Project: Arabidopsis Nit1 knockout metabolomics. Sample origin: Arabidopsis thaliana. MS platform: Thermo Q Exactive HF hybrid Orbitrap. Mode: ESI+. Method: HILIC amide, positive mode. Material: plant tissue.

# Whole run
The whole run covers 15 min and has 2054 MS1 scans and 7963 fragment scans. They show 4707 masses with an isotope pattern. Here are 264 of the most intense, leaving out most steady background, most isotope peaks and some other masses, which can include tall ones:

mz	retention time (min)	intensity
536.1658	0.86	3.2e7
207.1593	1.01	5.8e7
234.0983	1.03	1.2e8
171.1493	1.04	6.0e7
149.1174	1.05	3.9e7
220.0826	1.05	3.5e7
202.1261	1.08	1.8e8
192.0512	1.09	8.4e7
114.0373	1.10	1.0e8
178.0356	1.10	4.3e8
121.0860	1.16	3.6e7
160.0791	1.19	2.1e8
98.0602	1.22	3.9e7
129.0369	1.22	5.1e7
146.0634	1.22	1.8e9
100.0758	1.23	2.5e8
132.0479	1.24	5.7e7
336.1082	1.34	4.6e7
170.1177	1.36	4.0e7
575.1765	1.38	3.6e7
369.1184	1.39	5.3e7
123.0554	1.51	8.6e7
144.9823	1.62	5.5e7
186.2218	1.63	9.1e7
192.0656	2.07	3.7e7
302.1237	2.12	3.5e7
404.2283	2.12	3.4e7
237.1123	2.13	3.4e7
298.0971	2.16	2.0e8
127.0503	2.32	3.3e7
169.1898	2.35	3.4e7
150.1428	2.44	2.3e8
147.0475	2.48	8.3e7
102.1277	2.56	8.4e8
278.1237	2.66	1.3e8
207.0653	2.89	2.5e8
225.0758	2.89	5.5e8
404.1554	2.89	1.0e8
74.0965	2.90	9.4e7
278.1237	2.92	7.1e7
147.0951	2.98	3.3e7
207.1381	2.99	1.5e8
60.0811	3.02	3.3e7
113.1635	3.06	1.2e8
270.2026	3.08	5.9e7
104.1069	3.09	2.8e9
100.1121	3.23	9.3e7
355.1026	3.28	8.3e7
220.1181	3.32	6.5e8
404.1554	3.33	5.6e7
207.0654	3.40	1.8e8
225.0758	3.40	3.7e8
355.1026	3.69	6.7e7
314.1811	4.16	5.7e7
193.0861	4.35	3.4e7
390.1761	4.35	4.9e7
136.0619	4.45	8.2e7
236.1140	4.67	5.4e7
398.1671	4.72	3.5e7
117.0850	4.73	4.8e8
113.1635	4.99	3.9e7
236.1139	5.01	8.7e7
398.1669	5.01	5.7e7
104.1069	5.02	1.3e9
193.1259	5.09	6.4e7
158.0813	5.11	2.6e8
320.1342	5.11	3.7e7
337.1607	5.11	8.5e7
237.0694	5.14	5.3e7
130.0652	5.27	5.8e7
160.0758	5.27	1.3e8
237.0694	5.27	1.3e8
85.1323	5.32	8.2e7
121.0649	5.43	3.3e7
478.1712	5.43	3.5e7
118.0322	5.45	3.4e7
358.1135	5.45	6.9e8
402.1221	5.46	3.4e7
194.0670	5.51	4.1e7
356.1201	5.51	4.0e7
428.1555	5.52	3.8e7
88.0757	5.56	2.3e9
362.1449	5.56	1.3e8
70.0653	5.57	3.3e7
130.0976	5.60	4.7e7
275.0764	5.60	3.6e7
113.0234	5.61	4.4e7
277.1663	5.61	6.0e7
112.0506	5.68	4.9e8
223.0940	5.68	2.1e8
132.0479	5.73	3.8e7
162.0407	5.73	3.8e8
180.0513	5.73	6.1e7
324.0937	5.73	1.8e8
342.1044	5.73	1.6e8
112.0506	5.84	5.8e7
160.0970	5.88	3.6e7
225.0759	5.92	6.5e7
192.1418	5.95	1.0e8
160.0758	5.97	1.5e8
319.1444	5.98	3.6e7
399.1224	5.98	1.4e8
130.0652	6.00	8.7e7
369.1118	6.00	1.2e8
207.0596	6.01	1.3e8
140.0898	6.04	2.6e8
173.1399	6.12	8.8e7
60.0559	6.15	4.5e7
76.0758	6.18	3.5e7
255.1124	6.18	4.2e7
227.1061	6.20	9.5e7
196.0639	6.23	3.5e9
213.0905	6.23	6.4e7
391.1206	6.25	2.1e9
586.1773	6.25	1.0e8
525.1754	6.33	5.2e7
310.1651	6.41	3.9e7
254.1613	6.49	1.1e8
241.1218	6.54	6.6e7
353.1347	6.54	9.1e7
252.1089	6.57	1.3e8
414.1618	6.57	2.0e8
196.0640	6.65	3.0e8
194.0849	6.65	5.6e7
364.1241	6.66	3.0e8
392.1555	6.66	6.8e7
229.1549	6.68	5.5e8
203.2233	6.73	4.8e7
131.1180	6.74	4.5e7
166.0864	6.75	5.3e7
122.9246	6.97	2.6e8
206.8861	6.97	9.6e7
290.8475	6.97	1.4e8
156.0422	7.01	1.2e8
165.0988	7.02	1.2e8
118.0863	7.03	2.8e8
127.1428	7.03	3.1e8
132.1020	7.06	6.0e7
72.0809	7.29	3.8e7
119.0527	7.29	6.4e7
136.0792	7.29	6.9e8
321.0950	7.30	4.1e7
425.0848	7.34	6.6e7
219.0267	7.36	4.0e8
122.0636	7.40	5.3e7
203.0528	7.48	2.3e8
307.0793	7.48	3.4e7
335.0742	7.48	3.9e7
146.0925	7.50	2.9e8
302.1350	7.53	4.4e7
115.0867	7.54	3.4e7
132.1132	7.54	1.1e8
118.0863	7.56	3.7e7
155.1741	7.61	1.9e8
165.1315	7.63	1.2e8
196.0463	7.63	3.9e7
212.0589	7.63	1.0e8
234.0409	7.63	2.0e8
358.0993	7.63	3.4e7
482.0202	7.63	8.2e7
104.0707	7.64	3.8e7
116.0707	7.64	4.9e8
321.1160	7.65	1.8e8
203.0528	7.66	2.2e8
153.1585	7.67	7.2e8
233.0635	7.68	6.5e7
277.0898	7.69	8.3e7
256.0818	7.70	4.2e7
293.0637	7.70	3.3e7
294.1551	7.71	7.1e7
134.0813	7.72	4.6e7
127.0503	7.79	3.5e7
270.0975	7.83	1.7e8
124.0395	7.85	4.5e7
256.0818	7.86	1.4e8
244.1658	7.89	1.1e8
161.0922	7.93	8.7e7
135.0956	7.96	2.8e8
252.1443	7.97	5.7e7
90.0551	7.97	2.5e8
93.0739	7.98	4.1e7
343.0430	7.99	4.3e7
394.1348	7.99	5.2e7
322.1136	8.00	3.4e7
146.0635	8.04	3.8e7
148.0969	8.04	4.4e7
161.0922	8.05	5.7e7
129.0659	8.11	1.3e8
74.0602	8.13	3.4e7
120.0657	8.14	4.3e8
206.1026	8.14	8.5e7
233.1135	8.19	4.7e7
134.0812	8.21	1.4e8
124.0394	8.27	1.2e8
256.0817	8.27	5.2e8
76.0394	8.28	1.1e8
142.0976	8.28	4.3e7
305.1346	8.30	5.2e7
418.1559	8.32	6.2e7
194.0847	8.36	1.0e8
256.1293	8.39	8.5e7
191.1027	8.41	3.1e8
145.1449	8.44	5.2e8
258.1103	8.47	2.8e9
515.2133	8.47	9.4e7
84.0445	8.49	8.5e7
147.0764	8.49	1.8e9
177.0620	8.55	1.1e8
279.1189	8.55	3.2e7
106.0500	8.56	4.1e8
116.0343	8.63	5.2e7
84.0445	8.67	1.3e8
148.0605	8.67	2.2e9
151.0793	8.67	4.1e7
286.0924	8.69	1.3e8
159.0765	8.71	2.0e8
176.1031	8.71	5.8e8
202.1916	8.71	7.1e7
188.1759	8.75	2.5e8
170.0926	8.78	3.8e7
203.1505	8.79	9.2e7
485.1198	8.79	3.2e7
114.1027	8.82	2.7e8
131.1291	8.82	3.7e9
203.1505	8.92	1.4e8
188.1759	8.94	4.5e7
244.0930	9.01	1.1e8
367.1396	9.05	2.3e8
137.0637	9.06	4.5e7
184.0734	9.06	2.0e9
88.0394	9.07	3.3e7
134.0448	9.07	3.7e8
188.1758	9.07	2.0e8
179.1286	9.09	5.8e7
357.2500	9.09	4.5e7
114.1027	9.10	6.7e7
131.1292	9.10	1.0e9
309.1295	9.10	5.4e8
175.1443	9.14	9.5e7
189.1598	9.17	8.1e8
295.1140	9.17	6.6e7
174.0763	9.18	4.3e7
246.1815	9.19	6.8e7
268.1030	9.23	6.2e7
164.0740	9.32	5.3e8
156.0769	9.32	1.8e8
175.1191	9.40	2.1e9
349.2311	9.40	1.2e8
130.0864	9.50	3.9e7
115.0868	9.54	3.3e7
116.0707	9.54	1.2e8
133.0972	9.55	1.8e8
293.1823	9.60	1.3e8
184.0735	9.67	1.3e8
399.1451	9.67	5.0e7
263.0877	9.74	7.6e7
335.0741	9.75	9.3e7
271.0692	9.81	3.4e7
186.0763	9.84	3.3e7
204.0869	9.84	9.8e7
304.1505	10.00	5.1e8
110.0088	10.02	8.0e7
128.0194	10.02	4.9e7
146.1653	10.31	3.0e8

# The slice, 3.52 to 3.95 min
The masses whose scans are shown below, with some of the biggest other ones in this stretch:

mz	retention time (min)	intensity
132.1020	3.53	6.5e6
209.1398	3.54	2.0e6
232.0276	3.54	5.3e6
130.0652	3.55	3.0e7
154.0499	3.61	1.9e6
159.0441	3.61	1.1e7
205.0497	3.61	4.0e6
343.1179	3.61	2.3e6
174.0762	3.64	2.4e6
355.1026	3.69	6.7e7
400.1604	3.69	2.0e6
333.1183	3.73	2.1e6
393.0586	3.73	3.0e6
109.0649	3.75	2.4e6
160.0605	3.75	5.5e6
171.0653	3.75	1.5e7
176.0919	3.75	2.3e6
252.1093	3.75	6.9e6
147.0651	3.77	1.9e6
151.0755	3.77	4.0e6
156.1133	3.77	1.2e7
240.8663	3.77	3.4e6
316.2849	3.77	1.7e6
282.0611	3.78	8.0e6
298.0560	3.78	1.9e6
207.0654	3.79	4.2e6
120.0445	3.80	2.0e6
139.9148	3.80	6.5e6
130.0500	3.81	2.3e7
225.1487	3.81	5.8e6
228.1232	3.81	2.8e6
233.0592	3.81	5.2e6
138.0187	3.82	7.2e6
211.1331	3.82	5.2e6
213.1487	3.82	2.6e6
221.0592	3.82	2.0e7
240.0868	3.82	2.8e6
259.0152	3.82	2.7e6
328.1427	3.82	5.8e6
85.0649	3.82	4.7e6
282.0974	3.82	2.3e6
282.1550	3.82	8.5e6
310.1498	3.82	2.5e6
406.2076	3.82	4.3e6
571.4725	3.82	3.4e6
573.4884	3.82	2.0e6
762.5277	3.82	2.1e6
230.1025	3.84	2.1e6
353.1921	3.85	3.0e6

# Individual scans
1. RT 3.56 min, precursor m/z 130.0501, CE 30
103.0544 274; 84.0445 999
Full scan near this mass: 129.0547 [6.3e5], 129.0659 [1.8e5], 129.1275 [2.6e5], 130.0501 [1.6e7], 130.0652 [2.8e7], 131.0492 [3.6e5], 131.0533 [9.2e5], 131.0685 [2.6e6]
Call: Likely formula C5H7NO3 ([M+H]+, ion C5H8NO3+). This scan alone may not settle the call. (p = 0.73) The spectrum may be mixed.
Ranked candidates for C5H7NO3 [M+H]+:
- Pyroglutamic acid, O=C1CCC(C(=O)O)N1, p=0.10
- other, p=0.90
Annotated peaks:
- 84.0445 C4H6NO+ (loss of CH2O2)

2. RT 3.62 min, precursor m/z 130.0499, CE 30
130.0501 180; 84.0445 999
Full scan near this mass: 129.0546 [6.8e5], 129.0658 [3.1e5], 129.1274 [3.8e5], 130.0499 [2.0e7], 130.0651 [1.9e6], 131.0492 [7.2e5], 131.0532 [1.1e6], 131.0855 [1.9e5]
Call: Likely formula C5H7NO3 ([M+H]+, ion C5H8NO3+). (p = 0.71).
Ranked candidates for C5H7NO3 [M+H]+:
- Pyroglutamic acid, O=C1CCC(C(=O)O)N1, p=0.30
- 2-methylidene-1,3-oxazolidine-4-carboxylic acid, C=C1NC(C(=O)O)CO1, p=0.04
- other, p=0.66
Annotated peaks:
- 84.0445 C4H6NO+ (loss of CH2O2)
- 130.0501 C5H8NO3+ (precursor)

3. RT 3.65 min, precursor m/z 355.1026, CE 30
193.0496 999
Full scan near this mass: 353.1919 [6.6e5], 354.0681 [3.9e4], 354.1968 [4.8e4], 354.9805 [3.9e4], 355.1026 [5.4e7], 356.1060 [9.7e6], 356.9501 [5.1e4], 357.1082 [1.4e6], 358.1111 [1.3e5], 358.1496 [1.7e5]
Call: [M+H]+ of C16H18O9; probably Scopolin, COc1cc2ccc(=O)oc2cc1OC1OC(CO)C(O)C(O)C1O or a near isomer. (p = 0.70).
Annotated peaks:
- 193.0496 C10H9O4+

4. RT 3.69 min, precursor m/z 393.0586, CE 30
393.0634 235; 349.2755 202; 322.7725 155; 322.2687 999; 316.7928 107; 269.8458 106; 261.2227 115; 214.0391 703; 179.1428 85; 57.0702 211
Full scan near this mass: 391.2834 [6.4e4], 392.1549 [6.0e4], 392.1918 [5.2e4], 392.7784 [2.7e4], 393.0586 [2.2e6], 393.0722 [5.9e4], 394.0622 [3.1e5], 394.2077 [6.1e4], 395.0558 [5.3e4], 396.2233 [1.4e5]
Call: Appears at about the same time as scan 3, and together they fit one molecule, C16H18O9, as [M+H]+ there and [M+K]+ here. So this ion is probably C16H18KO9+.

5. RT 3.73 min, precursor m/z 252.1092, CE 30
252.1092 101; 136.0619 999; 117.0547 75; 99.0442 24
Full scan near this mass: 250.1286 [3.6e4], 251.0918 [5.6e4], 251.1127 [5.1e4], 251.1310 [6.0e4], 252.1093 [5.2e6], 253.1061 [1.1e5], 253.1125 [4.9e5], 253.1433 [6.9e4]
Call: [M+H]+ of C10H13N5O3; best candidate, uncertain: Deoxyadenosine, Nc1ncnc2c1ncn2C1CC(O)C(CO)O1. (p = 0.56).
Ranked candidates for C10H13N5O3 [M+H]+:
- Deoxyadenosine, Nc1ncnc2c1ncn2C1CC(O)C(CO)O1, p=0.56
- 5'-deoxyadenosine, CC1OC(n2cnc3c(N)ncnc32)C(O)C1O, p=0.05
- other, p=0.39
Annotated peaks:
- 117.0547 C5H9O3+
- 136.0619 C5H6N5+
- 252.1092 C10H14N5O3+ (precursor)

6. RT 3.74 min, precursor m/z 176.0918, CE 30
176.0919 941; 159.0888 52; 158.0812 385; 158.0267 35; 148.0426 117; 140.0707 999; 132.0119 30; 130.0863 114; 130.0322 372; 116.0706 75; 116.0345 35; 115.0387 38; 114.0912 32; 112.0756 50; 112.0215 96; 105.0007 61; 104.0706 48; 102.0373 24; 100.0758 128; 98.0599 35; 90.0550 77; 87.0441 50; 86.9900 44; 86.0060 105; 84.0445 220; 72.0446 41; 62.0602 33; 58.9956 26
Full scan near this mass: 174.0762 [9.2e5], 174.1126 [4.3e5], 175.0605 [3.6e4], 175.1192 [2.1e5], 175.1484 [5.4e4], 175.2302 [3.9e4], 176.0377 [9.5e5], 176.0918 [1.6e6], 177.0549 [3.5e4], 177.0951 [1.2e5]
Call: Likely formula C7H13NO4 ([M+H]+, ion C7H14NO4+). (p = 0.83).
Annotated peaks:
- 72.0446 C3H6NO+
- 84.0445 C4H6NO+ (loss of C3H8O3)
- 87.0441 C4H7O2+ (loss of C3H7NO2)
- 90.0550 C3H8NO2+ (loss of C4H6O2)
- 100.0758 C5H10NO+ (loss of C2H4O3)
- 104.0706 C4H10NO2+ (loss of C3H4O2)
- 112.0756 C6H10NO+ (loss of CH2O2 + H2O)
- 116.0706 C5H10NO2+ (loss of C2H4O2)
- 130.0863 C6H12NO2+ (loss of CH2O2)
- 140.0707 C7H10NO2+ (loss of 2 H2O)
- 158.0812 C7H12NO3+ (loss of H2O)
- 176.0919 C7H14NO4+ (precursor)

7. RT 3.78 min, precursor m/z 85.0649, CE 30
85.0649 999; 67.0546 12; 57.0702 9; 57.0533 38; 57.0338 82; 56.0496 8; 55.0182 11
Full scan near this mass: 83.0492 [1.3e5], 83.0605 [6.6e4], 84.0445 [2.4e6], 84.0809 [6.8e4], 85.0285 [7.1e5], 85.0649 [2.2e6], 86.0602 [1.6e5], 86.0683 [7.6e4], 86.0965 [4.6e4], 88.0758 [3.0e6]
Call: Composition C5H9O+; not identified further. May be an in-source fragment. (p = 1.00).
Annotated peaks:
- 55.0182 C3H3O+ (loss of C2H6)
- 57.0338 C3H5O+ (loss of C2H4)
- 57.0702 C4H9+ (loss of CO)
- 67.0546 C5H7+ (loss of H2O)
- 85.0649 C5H9O+ (precursor)

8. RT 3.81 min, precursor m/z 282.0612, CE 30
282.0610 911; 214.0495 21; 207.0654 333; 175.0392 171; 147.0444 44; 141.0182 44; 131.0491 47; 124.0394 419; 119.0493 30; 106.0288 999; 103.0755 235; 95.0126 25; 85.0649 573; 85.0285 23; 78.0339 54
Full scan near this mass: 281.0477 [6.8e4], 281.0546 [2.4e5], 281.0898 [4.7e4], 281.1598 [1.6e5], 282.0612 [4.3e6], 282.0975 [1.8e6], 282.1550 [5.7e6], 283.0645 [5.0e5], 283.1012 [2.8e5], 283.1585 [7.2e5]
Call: Ion formula probably C12H12NO7+. (p = 0.82) The spectrum may be mixed.
Ranked candidates for C12H11NO7 [M+H]+:
- O=C1OC(C(O)COC(=O)c2cccnc2)C(O)=C1O, p=0.17
- O=C1OC(C(O)CO)C(OC(=O)c2cccnc2)=C1O, p=0.14
- other, p=0.69
Annotated peaks:
- 78.0339 C5H4N+
- 106.0288 C6H4NO+
- 124.0394 C6H6NO2+
- 131.0491 C9H7O+
- 141.0182 C6H5O4+
- 147.0444 C9H7O2+
- 175.0392 C10H7O3+
- 207.0654 C11H11O4+ (loss of CHNO3)
- 282.0610 C12H12NO7+ (precursor)

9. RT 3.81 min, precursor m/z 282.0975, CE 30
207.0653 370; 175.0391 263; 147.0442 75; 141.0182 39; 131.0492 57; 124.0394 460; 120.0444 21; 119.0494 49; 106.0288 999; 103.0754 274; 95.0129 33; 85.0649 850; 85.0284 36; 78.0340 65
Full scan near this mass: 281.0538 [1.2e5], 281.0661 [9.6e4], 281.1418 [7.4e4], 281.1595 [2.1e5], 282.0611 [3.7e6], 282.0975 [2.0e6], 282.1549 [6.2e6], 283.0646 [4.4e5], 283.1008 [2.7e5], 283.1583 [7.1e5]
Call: [M+H]+ of C13H15NO6; a weak lead is COc1cc(C=CC(=O)NCC(=O)O)cc(OC)c1O or something close to it. (p = 0.51) The spectrum may be mixed.
Ranked candidates for C13H15NO6 [M+H]+:
- COc1cc(C=CC(=O)NCC(=O)O)cc(OC)c1O, p=0.41
- COc1cc(C=CC(=O)O)cc(OC)c1OC(=O)CN (in silico), p=0.07
- other, p=0.52
Annotated peaks:
- 78.0340 C5H4N+
- 85.0649 C5H9O+
- 103.0754 C5H11O2+
- 106.0288 C6H4NO+
- 119.0494 C8H7O+
- 124.0394 C6H6NO2+
- 131.0492 C9H7O+
- 147.0442 C9H7O2+
- 175.0391 C10H7O3+
- 207.0653 C11H11O4+ (loss of C2H5NO2)

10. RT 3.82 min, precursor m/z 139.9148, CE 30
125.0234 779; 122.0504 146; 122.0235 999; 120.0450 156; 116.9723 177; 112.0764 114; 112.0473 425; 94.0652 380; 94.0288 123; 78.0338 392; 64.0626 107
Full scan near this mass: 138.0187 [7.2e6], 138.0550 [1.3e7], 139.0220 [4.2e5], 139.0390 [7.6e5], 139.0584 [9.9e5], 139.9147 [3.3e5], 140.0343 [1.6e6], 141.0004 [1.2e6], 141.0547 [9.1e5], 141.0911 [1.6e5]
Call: No confident match or formula. The spectrum may be mixed.

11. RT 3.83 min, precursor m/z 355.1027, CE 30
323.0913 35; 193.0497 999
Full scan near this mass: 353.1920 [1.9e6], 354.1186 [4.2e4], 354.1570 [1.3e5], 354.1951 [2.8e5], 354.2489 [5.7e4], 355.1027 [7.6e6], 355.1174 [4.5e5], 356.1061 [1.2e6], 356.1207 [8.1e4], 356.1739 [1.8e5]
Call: Likely formula C16H18O9 ([M+H]+, ion C16H19O9+). (p = 0.99).
Annotated peaks:
- 193.0497 C10H9O4+

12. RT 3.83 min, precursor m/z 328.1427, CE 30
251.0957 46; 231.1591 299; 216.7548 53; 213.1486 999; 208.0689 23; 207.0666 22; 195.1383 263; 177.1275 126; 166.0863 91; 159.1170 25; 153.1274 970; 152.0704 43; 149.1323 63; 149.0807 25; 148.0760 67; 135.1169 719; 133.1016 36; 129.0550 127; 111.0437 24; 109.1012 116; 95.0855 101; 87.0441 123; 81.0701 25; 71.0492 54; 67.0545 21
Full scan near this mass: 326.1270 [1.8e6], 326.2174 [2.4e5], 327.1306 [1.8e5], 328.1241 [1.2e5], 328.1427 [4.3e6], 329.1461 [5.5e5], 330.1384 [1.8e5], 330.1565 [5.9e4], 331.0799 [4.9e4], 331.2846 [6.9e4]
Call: Likely formula C12H22O7S ([M+NH4]+, ion C12H26NO7S+). (p = 0.78).
Annotated peaks:
- 71.0492 C4H7O+
- 87.0441 C4H7O2+
- 95.0855 C7H11+
- 109.1012 C8H13+
- 129.0550 C6H9O3+
- 135.1169 C10H15+
- 149.1323 C11H17+
- 152.0704 C8H10NO2+
- 153.1274 C10H17O+
- 166.0863 C9H12NO2+
- 177.1275 C12H17O+
- 231.1591 C12H23O4+ (loss of H3NO3S)
- 251.0957 C10H19O5S+ (loss of C2H7NO2)

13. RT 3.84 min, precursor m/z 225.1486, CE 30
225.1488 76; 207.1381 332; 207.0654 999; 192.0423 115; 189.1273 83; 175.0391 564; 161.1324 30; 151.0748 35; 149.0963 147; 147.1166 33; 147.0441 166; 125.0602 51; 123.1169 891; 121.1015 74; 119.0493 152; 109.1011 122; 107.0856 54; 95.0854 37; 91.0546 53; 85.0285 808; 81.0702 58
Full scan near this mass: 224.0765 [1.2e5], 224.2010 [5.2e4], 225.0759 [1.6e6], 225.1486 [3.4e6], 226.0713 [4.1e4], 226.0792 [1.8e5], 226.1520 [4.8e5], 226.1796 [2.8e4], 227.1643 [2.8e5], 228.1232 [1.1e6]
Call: Likely formula C13H20O3 ([M+H]+, ion C13H21O3+). (p = 0.92).
Annotated peaks:
- 81.0702 C6H9+
- 85.0285 C4H5O2+
- 91.0546 C7H7+
- 107.0856 C8H11+
- 109.1011 C8H13+
- 119.0493 C8H7O+
- 121.1015 C9H13+
- 123.1169 C9H15+
- 125.0602 C7H9O2+
- 149.0963 C10H13O+ (loss of C3H8O2)
- 189.1273 C13H17O+ (loss of 2 H2O)
- 207.1381 C13H19O2+ (loss of H2O)
- 225.1488 C13H21O3+ (precursor)

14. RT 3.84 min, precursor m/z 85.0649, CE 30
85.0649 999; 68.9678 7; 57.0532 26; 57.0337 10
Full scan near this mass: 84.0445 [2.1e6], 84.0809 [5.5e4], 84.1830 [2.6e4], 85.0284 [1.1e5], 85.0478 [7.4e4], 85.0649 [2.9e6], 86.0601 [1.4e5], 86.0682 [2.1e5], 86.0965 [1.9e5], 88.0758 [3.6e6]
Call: Ion formula probably C5H9O+. May be an in-source fragment.

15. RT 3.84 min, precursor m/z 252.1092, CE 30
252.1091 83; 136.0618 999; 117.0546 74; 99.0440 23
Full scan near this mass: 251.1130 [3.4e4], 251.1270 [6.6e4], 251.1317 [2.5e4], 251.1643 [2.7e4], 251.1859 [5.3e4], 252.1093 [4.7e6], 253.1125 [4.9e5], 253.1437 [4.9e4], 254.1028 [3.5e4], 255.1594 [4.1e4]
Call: [M+H]+ of C10H13N5O3; best candidate, uncertain: Deoxyadenosine, Nc1ncnc2c1ncn2C1CC(O)C(CO)O1. (p = 0.56).
Ranked candidates for C10H13N5O3 [M+H]+:
- Deoxyadenosine, Nc1ncnc2c1ncn2C1CC(O)C(CO)O1, p=0.56
- 5'-deoxyadenosine, CC1OC(n2cnc3c(N)ncnc32)C(O)C1O, p=0.05
- other, p=0.39
Annotated peaks:
- 117.0546 C5H9O3+
- 136.0618 C5H6N5+
- 252.1091 C10H14N5O3+ (precursor)

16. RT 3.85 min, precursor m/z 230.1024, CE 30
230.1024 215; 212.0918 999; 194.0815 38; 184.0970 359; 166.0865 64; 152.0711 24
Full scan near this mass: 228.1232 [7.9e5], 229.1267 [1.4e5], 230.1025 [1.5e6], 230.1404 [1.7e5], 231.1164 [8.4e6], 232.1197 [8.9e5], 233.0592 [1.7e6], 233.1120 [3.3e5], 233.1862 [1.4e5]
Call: [M+H]+ of C10H15NO5, probably 1-(4-carboxybutanoyl)pyrrolidine-2-carboxylic acid, O=C(O)CCCC(=O)N1CCCC1C(=O)O. (p = 0.70).
Ranked candidates for C10H15NO5 [M+H]+:
- 1-(4-carboxybutanoyl)pyrrolidine-2-carboxylic acid, O=C(O)CCCC(=O)N1CCCC1C(=O)O, p=0.70
- 1-[(3R)-3-carboxybutanoyl]pyrrolidine-2-carboxylic acid, CC(CC(=O)N1CCCC1C(=O)O)C(=O)O, p=0.03
- other, p=0.27
Annotated peaks:
- 166.0865 C9H12NO2+ (loss of CH2O2 + H2O)
- 184.0970 C9H14NO3+ (loss of CH2O2)
- 212.0918 C10H14NO4+ (loss of H2O)
- 230.1024 C10H16NO5+ (precursor)

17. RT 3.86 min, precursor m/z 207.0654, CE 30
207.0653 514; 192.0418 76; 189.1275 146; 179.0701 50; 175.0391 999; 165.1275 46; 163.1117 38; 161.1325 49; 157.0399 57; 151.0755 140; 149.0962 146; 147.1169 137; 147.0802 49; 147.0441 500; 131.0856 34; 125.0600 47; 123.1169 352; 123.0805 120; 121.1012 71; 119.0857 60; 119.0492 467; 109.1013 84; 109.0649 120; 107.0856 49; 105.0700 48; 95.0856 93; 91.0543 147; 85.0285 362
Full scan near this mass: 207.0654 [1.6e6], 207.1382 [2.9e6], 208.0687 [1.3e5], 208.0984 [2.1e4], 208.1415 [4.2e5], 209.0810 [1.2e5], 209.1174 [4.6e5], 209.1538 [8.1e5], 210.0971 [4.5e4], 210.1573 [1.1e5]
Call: [M+H-H2O]+ of C11H12O5, probably Sinapic acid, COc1cc(C=CC(=O)O)cc(OC)c1O. (p = 0.77) The spectrum may be mixed.
Ranked candidates for C11H12O5 [M+H-H2O]+:
- Sinapic acid, COc1cc(C=CC(=O)O)cc(OC)c1O, p=0.77
- other, p=0.23
Annotated peaks:
- 85.0285 C4H5O2+
- 91.0543 C7H7+ benzyl/tropylium
- 105.0700 C8H9+
- 107.0856 C8H11+ (loss of C3O4)
- 109.0649 C7H9O+ (loss of C4H2O3)
- 119.0492 C8H7O+ (loss of C3H4O3)
- 119.0857 C9H11+ (loss of C2O4)
- 123.0805 C8H11O+ (loss of C3O3)
- 125.0600 C7H9O2+ (loss of C4H2O2)
- 147.0441 C9H7O2+ coumaroyl acylium
- 151.0755 C9H11O2+ (loss of C2O2)
- 175.0391 C10H7O3+ (loss of CH4O)
- 179.0701 C10H11O3+ (loss of CO)
- 207.0653 C11H11O4+ (precursor)

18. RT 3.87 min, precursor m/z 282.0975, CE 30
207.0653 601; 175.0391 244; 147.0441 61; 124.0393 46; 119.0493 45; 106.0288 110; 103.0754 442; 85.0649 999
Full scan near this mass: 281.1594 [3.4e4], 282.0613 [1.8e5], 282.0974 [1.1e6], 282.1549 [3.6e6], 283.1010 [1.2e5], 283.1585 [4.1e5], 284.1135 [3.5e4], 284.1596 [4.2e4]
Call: [M+H]+ of C13H15NO6; a weak lead is COc1cc(C=CC(=O)NCC(=O)O)cc(OC)c1O or something close to it. (p = 0.51) The spectrum may be mixed.
Ranked candidates for C13H15NO6 [M+H]+:
- COc1cc(C=CC(=O)NCC(=O)O)cc(OC)c1O, p=0.41
- COc1cc(C=CC(=O)O)cc(OC)c1OC(=O)CN (in silico), p=0.07
- other, p=0.52
Annotated peaks:
- 85.0649 C5H9O+
- 103.0754 C5H11O2+
- 106.0288 C6H4NO+
- 119.0493 C8H7O+
- 124.0393 C6H6NO2+
- 147.0441 C9H7O2+
- 175.0391 C10H7O3+
- 207.0653 C11H11O4+ (loss of C2H5NO2)

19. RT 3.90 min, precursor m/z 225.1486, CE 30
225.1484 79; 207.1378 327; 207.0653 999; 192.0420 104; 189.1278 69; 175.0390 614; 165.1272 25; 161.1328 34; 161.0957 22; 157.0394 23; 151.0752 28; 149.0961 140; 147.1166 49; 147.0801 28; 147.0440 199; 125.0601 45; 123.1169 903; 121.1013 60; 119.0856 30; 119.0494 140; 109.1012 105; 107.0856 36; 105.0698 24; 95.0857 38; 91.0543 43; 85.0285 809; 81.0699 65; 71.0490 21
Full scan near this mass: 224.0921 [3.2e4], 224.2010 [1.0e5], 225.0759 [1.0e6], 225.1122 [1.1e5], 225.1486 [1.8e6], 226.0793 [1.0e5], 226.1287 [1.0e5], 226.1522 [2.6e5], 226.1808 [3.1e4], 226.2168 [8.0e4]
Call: Likely formula C13H20O3 ([M+H]+, ion C13H21O3+). (p = 0.92).
Annotated peaks:
- 81.0699 C6H9+
- 85.0285 C4H5O2+
- 91.0543 C7H7+
- 109.1012 C8H13+
- 119.0494 C8H7O+
- 121.1013 C9H13+
- 123.1169 C9H15+
- 125.0601 C7H9O2+
- 147.1166 C11H15+ (loss of C2H6O3)
- 149.0961 C10H13O+ (loss of C3H8O2)
- 189.1278 C13H17O+ (loss of 2 H2O)
- 207.1378 C13H19O2+ (loss of H2O)
- 225.1484 C13H21O3+ (precursor)

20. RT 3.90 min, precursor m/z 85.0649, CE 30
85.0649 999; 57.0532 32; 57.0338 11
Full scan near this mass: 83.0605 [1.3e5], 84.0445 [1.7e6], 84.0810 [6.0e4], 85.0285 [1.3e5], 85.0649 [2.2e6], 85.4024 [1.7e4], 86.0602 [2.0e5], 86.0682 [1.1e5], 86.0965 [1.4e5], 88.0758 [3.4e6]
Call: Ion formula probably C5H9O+. May be an in-source fragment.

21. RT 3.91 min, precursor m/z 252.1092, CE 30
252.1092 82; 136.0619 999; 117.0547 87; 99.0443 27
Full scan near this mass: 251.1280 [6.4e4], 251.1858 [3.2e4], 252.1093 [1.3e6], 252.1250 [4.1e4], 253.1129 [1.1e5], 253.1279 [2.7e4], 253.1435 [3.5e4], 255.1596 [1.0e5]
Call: [M+H]+ of C10H13N5O3; best candidate, uncertain: Deoxyadenosine, Nc1ncnc2c1ncn2C1CC(O)C(CO)O1. (p = 0.56).
Ranked candidates for C10H13N5O3 [M+H]+:
- Deoxyadenosine, Nc1ncnc2c1ncn2C1CC(O)C(CO)O1, p=0.56
- 5'-deoxyadenosine, CC1OC(n2cnc3c(N)ncnc32)C(O)C1O, p=0.05
- other, p=0.39
Annotated peaks:
- 117.0547 C5H9O3+
- 136.0619 C5H6N5+
- 252.1092 C10H14N5O3+ (precursor)

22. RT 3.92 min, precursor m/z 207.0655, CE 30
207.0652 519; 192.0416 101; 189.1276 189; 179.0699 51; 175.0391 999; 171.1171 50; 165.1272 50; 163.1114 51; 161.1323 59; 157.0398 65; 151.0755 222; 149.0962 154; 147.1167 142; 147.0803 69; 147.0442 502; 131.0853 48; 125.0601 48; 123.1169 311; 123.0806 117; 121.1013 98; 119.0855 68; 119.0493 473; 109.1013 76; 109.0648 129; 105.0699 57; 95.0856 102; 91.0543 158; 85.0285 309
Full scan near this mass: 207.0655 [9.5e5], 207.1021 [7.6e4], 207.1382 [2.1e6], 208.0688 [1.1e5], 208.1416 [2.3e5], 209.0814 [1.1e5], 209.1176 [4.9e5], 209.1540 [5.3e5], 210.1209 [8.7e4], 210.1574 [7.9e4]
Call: [M+H-H2O]+ of C11H12O5, probably Sinapic acid, COc1cc(C=CC(=O)O)cc(OC)c1O. (p = 0.77) The spectrum may be mixed.
Ranked candidates for C11H12O5 [M+H-H2O]+:
- Sinapic acid, COc1cc(C=CC(=O)O)cc(OC)c1O, p=0.77
- other, p=0.23
Annotated peaks:
- 85.0285 C4H5O2+
- 91.0543 C7H7+ benzyl/tropylium
- 105.0699 C8H9+
- 109.0648 C7H9O+ (loss of C4H2O3)
- 119.0493 C8H7O+ (loss of C3H4O3)
- 119.0855 C9H11+ (loss of C2O4)
- 123.0806 C8H11O+ (loss of C3O3)
- 125.0601 C7H9O2+ (loss of C4H2O2)
- 147.0442 C9H7O2+ coumaroyl acylium
- 151.0755 C9H11O2+ (loss of C2O2)
- 175.0391 C10H7O3+ (loss of CH4O)
- 179.0699 C10H11O3+ (loss of CO)
- 192.0416 C10H8O4+•
- 207.0652 C11H11O4+ (precursor)

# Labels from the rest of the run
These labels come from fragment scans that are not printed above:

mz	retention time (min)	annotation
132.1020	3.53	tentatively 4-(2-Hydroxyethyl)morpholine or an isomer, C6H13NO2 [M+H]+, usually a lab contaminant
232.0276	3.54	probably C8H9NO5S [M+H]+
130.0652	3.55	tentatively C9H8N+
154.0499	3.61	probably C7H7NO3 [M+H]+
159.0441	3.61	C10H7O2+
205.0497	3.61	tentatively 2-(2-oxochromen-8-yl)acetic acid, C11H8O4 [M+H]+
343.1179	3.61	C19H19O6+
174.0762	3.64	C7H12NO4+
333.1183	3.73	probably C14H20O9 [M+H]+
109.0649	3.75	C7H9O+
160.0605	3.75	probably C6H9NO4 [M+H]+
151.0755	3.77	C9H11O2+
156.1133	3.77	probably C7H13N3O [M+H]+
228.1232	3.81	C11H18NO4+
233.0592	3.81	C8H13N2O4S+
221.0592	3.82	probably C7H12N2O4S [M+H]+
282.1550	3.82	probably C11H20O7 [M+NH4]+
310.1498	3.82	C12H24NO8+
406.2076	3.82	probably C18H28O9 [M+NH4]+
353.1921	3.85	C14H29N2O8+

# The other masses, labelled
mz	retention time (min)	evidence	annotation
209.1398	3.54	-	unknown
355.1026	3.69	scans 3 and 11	likely Scopolin or an isomer, C16H18O9 [M+H]+
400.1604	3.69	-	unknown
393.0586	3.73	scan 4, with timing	probably [M+K]+ of the molecule that gives 355.1026 (likely Scopolin or an isomer)
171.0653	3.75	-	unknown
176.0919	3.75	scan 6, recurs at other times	probably C7H13NO4 [M+H]+ (perhaps background, or a peak's tail)
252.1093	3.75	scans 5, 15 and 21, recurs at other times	tentatively Deoxyadenosine, C10H13N5O3 [M+H]+ (perhaps background, or a peak's tail)
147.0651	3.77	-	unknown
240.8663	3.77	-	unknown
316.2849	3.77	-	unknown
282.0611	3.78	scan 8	tentatively C12H12NO7+ (the spectrum may be mixed)
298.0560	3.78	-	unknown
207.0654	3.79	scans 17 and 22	likely Sinapic acid, C11H12O5 [M+H-H2O]+ (the spectrum may be mixed)
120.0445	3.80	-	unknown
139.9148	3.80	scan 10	unknown
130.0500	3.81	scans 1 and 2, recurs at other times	probably C5H7NO3 [M+H]+ (the spectrum may be mixed) (perhaps background, or a peak's tail)
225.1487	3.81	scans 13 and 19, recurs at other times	probably C13H20O3 [M+H]+ (perhaps background, or a peak's tail)
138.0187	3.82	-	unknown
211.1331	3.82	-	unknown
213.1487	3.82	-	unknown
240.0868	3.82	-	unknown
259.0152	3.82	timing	probably [M+K]+ of the molecule that gives 221.0592 (C7H12N2O4S)
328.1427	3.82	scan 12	probably C12H22O7S [M+NH4]+
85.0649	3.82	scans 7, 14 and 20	C5H9O+
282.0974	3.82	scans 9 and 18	tentatively COc1cc(C=CC(=O)NCC(=O)O)cc(OC)c1O or an isomer, C13H15NO6 [M+H]+ (the spectrum may be mixed)
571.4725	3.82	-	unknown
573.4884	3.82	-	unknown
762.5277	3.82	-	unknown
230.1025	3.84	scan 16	likely 1-(4-carboxybutanoyl)pyrrolidine-2-carboxylic acid, C10H15NO5 [M+H]+

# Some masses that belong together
- At 3.69 min, 2 masses probably come from one molecule, likely Scopolin or an isomer (C16H18O9): 355.1026 [M+H]+ and 393.0586 [M+K]+.
- At 3.82 min, 2 masses probably come from one molecule, C7H12N2O4S: 221.0592 [M+H]+ and 259.0152 [M+K]+.